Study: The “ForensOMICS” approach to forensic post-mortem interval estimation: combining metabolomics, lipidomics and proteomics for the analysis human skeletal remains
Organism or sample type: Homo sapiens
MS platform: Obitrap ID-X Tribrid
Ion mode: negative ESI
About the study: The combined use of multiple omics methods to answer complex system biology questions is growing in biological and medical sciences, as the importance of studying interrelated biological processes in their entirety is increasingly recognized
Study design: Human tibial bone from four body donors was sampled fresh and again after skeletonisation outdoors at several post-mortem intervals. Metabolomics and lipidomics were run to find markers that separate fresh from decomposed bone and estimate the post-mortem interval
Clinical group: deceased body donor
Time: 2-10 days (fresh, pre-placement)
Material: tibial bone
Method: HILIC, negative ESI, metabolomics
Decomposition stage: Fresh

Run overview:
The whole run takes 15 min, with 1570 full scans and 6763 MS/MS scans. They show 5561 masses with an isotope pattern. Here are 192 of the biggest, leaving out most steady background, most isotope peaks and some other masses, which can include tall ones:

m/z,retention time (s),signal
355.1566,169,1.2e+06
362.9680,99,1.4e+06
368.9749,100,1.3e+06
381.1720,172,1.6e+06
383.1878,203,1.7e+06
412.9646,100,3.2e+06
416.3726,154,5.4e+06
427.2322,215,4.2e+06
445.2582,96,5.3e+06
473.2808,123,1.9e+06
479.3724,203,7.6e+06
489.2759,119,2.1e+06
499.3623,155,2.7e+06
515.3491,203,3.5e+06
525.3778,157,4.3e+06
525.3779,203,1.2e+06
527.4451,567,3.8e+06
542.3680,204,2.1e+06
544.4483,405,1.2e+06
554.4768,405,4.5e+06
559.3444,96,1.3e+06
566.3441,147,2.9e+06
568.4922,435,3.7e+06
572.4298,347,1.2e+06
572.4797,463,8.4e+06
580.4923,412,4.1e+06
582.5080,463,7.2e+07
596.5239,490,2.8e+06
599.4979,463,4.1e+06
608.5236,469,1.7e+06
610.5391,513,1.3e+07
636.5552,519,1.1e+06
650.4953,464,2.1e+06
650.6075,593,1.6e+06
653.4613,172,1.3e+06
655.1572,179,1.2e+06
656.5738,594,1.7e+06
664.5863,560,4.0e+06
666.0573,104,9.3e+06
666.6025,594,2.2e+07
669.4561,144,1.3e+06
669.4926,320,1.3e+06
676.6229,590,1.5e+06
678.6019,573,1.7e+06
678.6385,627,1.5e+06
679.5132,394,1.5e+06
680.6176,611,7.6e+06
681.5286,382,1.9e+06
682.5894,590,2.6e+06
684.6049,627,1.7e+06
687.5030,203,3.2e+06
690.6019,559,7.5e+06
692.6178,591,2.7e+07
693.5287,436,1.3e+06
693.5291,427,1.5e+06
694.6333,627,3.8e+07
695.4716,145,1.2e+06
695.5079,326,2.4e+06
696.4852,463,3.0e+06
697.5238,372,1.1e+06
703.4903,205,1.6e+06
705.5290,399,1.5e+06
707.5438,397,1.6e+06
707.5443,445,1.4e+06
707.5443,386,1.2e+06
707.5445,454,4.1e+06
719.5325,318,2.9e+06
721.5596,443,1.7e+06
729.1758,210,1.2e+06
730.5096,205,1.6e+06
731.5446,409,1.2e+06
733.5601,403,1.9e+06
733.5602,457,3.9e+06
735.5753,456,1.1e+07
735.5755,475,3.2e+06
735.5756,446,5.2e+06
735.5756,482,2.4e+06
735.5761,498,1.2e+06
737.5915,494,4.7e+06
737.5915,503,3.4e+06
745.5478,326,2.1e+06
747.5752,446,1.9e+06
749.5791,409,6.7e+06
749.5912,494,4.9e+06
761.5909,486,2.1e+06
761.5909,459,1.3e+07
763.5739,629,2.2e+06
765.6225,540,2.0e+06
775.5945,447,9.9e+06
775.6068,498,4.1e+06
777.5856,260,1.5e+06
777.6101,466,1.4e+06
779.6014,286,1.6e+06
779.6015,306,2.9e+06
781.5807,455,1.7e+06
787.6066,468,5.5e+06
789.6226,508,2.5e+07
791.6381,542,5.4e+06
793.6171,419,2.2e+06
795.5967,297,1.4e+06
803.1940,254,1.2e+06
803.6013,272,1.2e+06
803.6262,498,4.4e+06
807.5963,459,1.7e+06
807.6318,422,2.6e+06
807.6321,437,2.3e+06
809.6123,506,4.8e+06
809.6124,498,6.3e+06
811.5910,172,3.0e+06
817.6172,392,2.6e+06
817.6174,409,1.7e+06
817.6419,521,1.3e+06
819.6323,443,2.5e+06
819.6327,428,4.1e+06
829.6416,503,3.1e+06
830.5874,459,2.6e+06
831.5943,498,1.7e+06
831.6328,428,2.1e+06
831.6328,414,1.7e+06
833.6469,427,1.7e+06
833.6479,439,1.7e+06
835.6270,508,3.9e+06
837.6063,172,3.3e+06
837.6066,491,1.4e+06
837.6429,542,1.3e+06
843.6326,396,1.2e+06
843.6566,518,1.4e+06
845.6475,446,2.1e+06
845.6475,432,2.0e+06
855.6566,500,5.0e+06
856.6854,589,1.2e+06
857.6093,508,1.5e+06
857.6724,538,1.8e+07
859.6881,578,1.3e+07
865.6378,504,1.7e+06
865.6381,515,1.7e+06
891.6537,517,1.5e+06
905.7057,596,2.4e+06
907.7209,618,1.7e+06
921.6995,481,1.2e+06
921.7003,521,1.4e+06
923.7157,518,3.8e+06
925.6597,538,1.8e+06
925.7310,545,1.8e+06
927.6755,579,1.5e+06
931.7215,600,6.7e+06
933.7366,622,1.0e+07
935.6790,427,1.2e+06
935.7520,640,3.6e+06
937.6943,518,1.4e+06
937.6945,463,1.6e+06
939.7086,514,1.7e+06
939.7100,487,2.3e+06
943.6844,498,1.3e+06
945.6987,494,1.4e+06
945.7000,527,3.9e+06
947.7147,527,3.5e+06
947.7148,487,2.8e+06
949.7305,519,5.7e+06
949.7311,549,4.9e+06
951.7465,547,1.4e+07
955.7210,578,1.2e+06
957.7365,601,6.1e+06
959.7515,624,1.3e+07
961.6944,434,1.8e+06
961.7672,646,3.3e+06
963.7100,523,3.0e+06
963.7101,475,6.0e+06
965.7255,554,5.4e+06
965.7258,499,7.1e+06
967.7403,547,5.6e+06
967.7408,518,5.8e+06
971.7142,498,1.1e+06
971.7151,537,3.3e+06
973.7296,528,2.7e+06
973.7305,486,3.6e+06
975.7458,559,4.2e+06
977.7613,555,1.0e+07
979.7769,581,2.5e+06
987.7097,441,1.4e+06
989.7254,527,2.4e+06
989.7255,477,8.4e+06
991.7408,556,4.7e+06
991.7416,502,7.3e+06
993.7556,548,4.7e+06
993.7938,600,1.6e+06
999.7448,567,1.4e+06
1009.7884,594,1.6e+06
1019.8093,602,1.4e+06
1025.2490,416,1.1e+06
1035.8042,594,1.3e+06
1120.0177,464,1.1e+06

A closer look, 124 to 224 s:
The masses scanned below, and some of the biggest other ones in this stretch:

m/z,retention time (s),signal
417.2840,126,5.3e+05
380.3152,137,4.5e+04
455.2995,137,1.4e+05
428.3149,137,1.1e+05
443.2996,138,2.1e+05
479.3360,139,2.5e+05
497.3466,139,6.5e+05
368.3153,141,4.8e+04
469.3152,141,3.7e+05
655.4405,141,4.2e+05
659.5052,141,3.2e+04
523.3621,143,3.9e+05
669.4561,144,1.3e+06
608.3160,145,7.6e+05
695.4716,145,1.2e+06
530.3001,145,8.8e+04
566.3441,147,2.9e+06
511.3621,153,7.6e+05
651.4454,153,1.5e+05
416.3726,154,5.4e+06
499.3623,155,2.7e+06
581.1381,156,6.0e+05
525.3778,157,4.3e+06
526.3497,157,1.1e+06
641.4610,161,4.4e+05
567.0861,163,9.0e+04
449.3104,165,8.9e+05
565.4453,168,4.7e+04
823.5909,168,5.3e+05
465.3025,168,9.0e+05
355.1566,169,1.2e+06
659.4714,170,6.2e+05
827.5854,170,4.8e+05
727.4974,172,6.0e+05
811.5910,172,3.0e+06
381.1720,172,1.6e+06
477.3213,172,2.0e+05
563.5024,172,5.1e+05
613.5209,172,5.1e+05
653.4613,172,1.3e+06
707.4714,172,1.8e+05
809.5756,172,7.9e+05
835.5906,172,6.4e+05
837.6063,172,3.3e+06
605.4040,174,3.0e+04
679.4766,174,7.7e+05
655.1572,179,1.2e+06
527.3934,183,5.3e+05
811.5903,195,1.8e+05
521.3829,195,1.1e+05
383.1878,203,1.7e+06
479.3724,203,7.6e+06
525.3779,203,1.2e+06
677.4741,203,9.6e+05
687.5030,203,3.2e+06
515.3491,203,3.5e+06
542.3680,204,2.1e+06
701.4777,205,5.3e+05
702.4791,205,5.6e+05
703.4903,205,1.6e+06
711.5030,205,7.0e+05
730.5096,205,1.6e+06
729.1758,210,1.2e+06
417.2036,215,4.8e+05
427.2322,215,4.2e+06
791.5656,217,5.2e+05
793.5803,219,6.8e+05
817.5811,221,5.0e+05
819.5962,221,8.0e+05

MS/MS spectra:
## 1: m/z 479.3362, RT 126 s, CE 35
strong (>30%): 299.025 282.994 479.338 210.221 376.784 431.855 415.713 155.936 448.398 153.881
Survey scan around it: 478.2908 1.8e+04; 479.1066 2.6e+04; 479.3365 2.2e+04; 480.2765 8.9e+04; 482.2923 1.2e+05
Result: Ion formula C28H47O6-; adduct and structure open. This scan alone may not settle the call. Some main peaks are unassigned, so the spectrum may be mixed. The spectrum may be mixed.

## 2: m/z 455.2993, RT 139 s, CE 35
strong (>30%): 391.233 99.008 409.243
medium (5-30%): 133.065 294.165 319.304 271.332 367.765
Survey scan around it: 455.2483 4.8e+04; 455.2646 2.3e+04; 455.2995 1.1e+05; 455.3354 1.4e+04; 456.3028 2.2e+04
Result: No confident formula. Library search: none.

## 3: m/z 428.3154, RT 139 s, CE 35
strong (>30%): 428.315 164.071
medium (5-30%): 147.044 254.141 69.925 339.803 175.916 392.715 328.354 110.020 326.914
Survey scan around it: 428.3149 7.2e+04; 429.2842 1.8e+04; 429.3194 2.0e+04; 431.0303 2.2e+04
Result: Ion formula probably C27H42NO3-.

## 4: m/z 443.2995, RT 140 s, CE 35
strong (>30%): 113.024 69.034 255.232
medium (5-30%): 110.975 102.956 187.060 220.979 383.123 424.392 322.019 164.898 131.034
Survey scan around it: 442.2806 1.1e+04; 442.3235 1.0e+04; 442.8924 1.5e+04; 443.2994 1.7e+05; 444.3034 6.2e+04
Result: Ion formula probably C24H43O7-.
Annotated peaks:
255.232 C16H31O2- (loss of C8H12O5)
187.060 C8H11O5-
131.034 C5H7O4-
113.024 C5H5O3-
69.034 C4H5O-

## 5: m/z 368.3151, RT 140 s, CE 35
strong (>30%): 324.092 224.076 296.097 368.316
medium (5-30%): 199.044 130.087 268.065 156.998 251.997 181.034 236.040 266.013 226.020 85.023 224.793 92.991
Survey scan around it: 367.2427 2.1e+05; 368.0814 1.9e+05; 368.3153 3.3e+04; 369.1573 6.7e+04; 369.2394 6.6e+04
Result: Ion formula C22H42NO3-; adduct and structure open. This scan alone may not settle the call. Some main peaks are unassigned, so the spectrum may be mixed. The spectrum may be mixed.

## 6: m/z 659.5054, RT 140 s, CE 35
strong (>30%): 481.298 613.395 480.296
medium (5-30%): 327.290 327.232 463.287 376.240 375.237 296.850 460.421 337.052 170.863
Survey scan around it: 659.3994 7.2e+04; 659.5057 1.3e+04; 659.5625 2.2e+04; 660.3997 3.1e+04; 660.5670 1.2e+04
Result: Ion formula probably C36H72N2O6P-. Some main peaks are unassigned, so the spectrum may be mixed. The spectrum may be mixed.

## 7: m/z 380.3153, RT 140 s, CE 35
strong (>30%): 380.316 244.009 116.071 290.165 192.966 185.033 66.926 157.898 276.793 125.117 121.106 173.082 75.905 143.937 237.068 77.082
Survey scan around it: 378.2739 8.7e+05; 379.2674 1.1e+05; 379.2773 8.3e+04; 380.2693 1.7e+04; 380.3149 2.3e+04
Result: Ion formula C23H42NO3-; adduct and structure open. This scan alone may not settle the call. Some main peaks are unassigned, so the spectrum may be mixed. The spectrum may be mixed.

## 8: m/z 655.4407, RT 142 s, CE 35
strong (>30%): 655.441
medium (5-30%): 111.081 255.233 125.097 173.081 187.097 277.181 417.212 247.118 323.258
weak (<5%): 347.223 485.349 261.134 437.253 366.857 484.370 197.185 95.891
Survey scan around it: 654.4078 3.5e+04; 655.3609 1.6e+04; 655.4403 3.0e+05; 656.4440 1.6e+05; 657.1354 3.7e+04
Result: Ion formula probably C36H63O10-.
Annotated peaks:
655.441 C36H63O10- (precursor)
485.349 C27H49O7- (loss of C9H14O3)
437.253 C24H37O7-
417.212 C20H33O9-
347.223 C21H31O4-
323.258 C20H35O3-
277.181 C17H25O3-
261.134 C12H21O6-
255.233 C16H31O2-
247.118 C11H19O6-
187.097 C9H15O4-
173.081 C8H13O4-
125.097 C8H13O-
111.081 C7H11O-

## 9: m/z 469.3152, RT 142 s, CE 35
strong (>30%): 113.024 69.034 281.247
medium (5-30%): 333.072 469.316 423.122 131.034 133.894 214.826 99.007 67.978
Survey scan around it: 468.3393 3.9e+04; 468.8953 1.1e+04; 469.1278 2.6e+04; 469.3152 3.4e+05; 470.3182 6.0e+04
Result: Ion formula probably C26H45O7-.
Annotated peaks:
469.316 C26H45O7- (precursor)
281.247 C18H33O2- (loss of C8H12O5)
131.034 C5H7O4-
113.024 C5H5O3-
99.007 C4H3O3-
69.034 C4H5O-

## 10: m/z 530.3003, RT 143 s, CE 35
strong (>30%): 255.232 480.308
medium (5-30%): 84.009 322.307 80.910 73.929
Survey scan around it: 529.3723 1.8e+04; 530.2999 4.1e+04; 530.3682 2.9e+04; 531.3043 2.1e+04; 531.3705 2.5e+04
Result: Probably LPC 16:0, C24H50NO7P, as [M+Cl]-.
Annotated peaks:
322.307 C21H40NO-
255.232 C16H31O2-
84.009 C3H2NO2-

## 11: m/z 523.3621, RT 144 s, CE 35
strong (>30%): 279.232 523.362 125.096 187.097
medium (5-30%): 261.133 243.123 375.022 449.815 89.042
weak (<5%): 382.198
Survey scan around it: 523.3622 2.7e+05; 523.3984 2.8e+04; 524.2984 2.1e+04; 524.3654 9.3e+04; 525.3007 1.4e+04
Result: Ion formula probably C30H51O7-.
Annotated peaks:
523.362 C30H51O7- (precursor)
279.232 C18H31O2-
261.133 C12H21O6-
243.123 C12H19O5-
187.097 C9H15O4-
125.096 C8H13O-

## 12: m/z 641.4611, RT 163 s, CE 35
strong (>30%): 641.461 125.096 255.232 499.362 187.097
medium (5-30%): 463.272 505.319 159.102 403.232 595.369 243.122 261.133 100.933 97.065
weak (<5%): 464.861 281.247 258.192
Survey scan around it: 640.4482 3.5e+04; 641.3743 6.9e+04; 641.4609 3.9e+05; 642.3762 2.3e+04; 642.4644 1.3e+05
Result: Ion formula probably C36H65O9-.
Annotated peaks:
641.461 C36H65O9- (precursor)
499.362 C28H51O7- (loss of C8H14O2)
403.232 C20H35O8-
281.247 C18H33O2-
261.133 C12H21O6-
255.232 C16H31O2-
243.122 C12H19O5-
187.097 C9H15O4-
159.102 C8H15O3-
125.096 C8H13O-
97.065 C6H9O-

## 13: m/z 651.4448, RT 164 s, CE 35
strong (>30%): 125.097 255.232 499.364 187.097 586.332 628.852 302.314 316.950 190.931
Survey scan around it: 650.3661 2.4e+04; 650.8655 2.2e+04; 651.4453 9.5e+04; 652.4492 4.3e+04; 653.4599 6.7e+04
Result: Ion formula probably C37H63O9-. This ion alone may not settle the call.
Annotated peaks:
499.364 C28H51O7- (loss of C9H12O2)
255.232 C16H31O2-
187.097 C9H15O4-
125.097 C8H13O-

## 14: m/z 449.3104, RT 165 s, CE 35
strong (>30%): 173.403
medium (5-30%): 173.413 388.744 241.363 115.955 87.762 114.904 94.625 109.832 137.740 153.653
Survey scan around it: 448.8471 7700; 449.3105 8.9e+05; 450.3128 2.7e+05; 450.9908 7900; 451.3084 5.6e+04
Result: Ion formula probably C27H45O3S-. This ion alone may not settle the call. Some main peaks are unassigned, so the spectrum may be mixed.

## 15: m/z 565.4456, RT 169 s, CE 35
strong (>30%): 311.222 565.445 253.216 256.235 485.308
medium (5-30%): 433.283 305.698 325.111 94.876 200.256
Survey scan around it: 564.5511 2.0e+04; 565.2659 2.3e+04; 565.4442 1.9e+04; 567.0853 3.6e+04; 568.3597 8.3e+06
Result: Ion formula probably C34H61O6-. This scan alone may not settle the call. The spectrum may be mixed.

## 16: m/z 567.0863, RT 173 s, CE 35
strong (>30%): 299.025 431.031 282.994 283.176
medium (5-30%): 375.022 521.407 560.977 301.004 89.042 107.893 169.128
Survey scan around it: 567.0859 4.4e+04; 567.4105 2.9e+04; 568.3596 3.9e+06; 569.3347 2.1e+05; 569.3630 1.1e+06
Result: Ranked ion formulas (unconfirmed): C17H27O19S- 0.80. Under C17H27O19S-: assigned ions: 299.025 C8H11O12-, 89.042 C4H9S-. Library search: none.

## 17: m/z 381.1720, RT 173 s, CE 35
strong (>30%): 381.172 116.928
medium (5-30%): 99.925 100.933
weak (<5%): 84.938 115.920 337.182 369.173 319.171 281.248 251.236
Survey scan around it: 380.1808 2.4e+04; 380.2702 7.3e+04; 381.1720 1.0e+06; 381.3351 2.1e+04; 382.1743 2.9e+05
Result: Reads as chromium adduct ion (CrC18H33O5-).

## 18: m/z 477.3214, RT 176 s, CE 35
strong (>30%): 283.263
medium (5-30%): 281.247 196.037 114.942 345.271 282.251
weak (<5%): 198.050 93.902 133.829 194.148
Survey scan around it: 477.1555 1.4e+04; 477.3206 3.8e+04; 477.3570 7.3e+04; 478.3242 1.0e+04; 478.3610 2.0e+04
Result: Ion formula probably C28H45O6-. The spectrum may be mixed.
Annotated peaks:
283.263 C18H35O2- (loss of C10H10O4)
281.247 C18H33O2- (loss of C10H12O4)

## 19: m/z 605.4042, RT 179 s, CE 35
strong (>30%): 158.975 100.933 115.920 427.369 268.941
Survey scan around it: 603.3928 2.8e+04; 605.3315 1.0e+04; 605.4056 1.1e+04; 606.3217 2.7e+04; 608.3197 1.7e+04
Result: Ion formula probably C35H57O8-. This scan alone may not settle the call. Some main peaks are unassigned, so the spectrum may be mixed.

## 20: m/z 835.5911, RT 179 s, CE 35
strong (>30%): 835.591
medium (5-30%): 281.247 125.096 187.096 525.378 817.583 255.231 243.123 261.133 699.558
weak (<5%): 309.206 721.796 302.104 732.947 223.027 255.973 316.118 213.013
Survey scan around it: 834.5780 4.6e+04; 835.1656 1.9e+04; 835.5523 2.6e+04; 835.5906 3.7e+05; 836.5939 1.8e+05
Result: Neutral losses: H2O to 817.583. No confident formula. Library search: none.

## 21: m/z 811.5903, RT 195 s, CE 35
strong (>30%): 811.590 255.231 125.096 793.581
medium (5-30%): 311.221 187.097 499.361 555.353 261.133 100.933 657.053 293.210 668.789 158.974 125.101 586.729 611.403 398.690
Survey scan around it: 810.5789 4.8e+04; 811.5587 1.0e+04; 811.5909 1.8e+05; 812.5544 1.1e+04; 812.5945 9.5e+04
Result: Ion formula probably C46H83O11-.
Annotated peaks:
811.590 C46H83O11- (precursor)
793.581 C46H81O10- (loss of H2O)
555.353 C30H51O9-
499.361 C28H51O7-
311.221 C18H31O4-
293.210 C18H29O3-
261.133 C12H21O6-
255.231 C16H31O2-
187.097 C9H15O4-
125.096 C8H13O-

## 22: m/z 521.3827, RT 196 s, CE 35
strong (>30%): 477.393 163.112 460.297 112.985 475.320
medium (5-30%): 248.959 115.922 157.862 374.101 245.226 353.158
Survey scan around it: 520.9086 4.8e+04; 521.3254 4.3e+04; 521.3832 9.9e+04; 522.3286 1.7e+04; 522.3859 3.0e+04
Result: Ion formula probably C31H53O6-. The spectrum may be mixed.
Annotated peaks:
477.393 C30H53O4- (loss of CO2)
245.226 C18H29-
163.112 C11H15O-

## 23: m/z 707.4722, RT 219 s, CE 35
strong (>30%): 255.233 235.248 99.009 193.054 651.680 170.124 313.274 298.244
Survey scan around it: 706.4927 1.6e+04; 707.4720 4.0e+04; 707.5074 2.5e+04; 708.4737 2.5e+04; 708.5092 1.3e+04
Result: Ion formula probably C40H67O10-. This scan alone may not settle the call. Some main peaks are unassigned, so the spectrum may be mixed.

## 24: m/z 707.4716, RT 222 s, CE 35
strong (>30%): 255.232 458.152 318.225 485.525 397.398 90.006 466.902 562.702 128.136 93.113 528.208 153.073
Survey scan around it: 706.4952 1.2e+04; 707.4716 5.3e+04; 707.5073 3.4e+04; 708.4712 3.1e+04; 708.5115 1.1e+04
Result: Ion formula probably C40H67O10-. This scan alone may not settle the call. Some main peaks are unassigned, so the spectrum may be mixed.

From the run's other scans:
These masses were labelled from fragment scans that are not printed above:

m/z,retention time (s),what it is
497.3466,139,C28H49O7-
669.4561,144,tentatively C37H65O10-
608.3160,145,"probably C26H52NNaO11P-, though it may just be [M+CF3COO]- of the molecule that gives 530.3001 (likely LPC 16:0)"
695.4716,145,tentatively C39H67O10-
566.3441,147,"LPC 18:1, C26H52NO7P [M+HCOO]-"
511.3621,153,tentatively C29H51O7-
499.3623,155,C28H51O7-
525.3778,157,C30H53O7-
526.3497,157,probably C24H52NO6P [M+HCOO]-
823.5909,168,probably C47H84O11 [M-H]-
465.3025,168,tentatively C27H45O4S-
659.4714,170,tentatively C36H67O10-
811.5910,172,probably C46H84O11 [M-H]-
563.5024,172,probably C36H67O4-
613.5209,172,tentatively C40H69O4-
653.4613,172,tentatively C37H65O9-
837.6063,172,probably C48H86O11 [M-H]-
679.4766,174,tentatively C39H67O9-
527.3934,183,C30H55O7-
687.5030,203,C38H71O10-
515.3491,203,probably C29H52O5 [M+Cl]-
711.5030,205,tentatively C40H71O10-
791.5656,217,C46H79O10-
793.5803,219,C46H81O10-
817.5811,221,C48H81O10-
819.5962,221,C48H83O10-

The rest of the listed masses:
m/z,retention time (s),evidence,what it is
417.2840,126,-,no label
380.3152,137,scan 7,probably C23H42NO3- (the spectrum may be mixed)
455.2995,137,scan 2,no label
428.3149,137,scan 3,tentatively C27H42NO3-
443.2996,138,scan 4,tentatively C24H43O7-
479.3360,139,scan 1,probably C28H47O6- (the spectrum may be mixed)
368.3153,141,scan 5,probably C22H42NO3- (the spectrum may be mixed)
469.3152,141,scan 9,tentatively C26H45O7-
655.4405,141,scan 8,tentatively C36H63O10-
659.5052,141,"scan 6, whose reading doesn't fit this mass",no label
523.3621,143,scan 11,tentatively C30H51O7-
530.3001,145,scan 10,"likely LPC 16:0, C24H50NO7P [M+Cl]-"
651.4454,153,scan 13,tentatively C37H63O9-
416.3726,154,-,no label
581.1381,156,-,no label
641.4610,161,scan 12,tentatively C36H65O9-
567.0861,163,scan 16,no label
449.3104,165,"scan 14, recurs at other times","tentatively C27H45O3S- (the spectrum may be mixed) (perhaps background, or a peak's tail)"
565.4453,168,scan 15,tentatively C34H61O6- (the spectrum may be mixed)
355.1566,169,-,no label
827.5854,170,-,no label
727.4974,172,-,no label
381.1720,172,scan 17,probably a chromium adduct ion
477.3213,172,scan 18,tentatively C28H45O6- (the spectrum may be mixed)
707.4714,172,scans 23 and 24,tentatively C40H67O10- (the spectrum may be mixed)
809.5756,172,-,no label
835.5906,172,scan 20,no label
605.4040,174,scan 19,tentatively C35H57O8- (the spectrum may be mixed)
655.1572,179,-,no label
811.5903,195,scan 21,tentatively C46H83O11-
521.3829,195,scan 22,tentatively C31H53O6- (the spectrum may be mixed)
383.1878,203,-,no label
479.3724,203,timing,probably [M-H]- of the molecule that gives 515.3491 (C29H52O5)
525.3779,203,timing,probably [M+HCOO]- of the molecule that gives 515.3491 (C29H52O5)
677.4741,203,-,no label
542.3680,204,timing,probably [M+NO3]- of the molecule that gives 515.3491 (C29H52O5)
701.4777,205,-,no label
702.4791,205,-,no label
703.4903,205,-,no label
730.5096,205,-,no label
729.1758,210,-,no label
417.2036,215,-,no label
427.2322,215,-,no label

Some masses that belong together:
- At 203 s, 4 masses probably come from one molecule, C29H52O5: 515.3491 [M+Cl]-, 479.3724 [M-H]-, 525.3779 [M+HCOO]- and 542.3680 [M+NO3]-.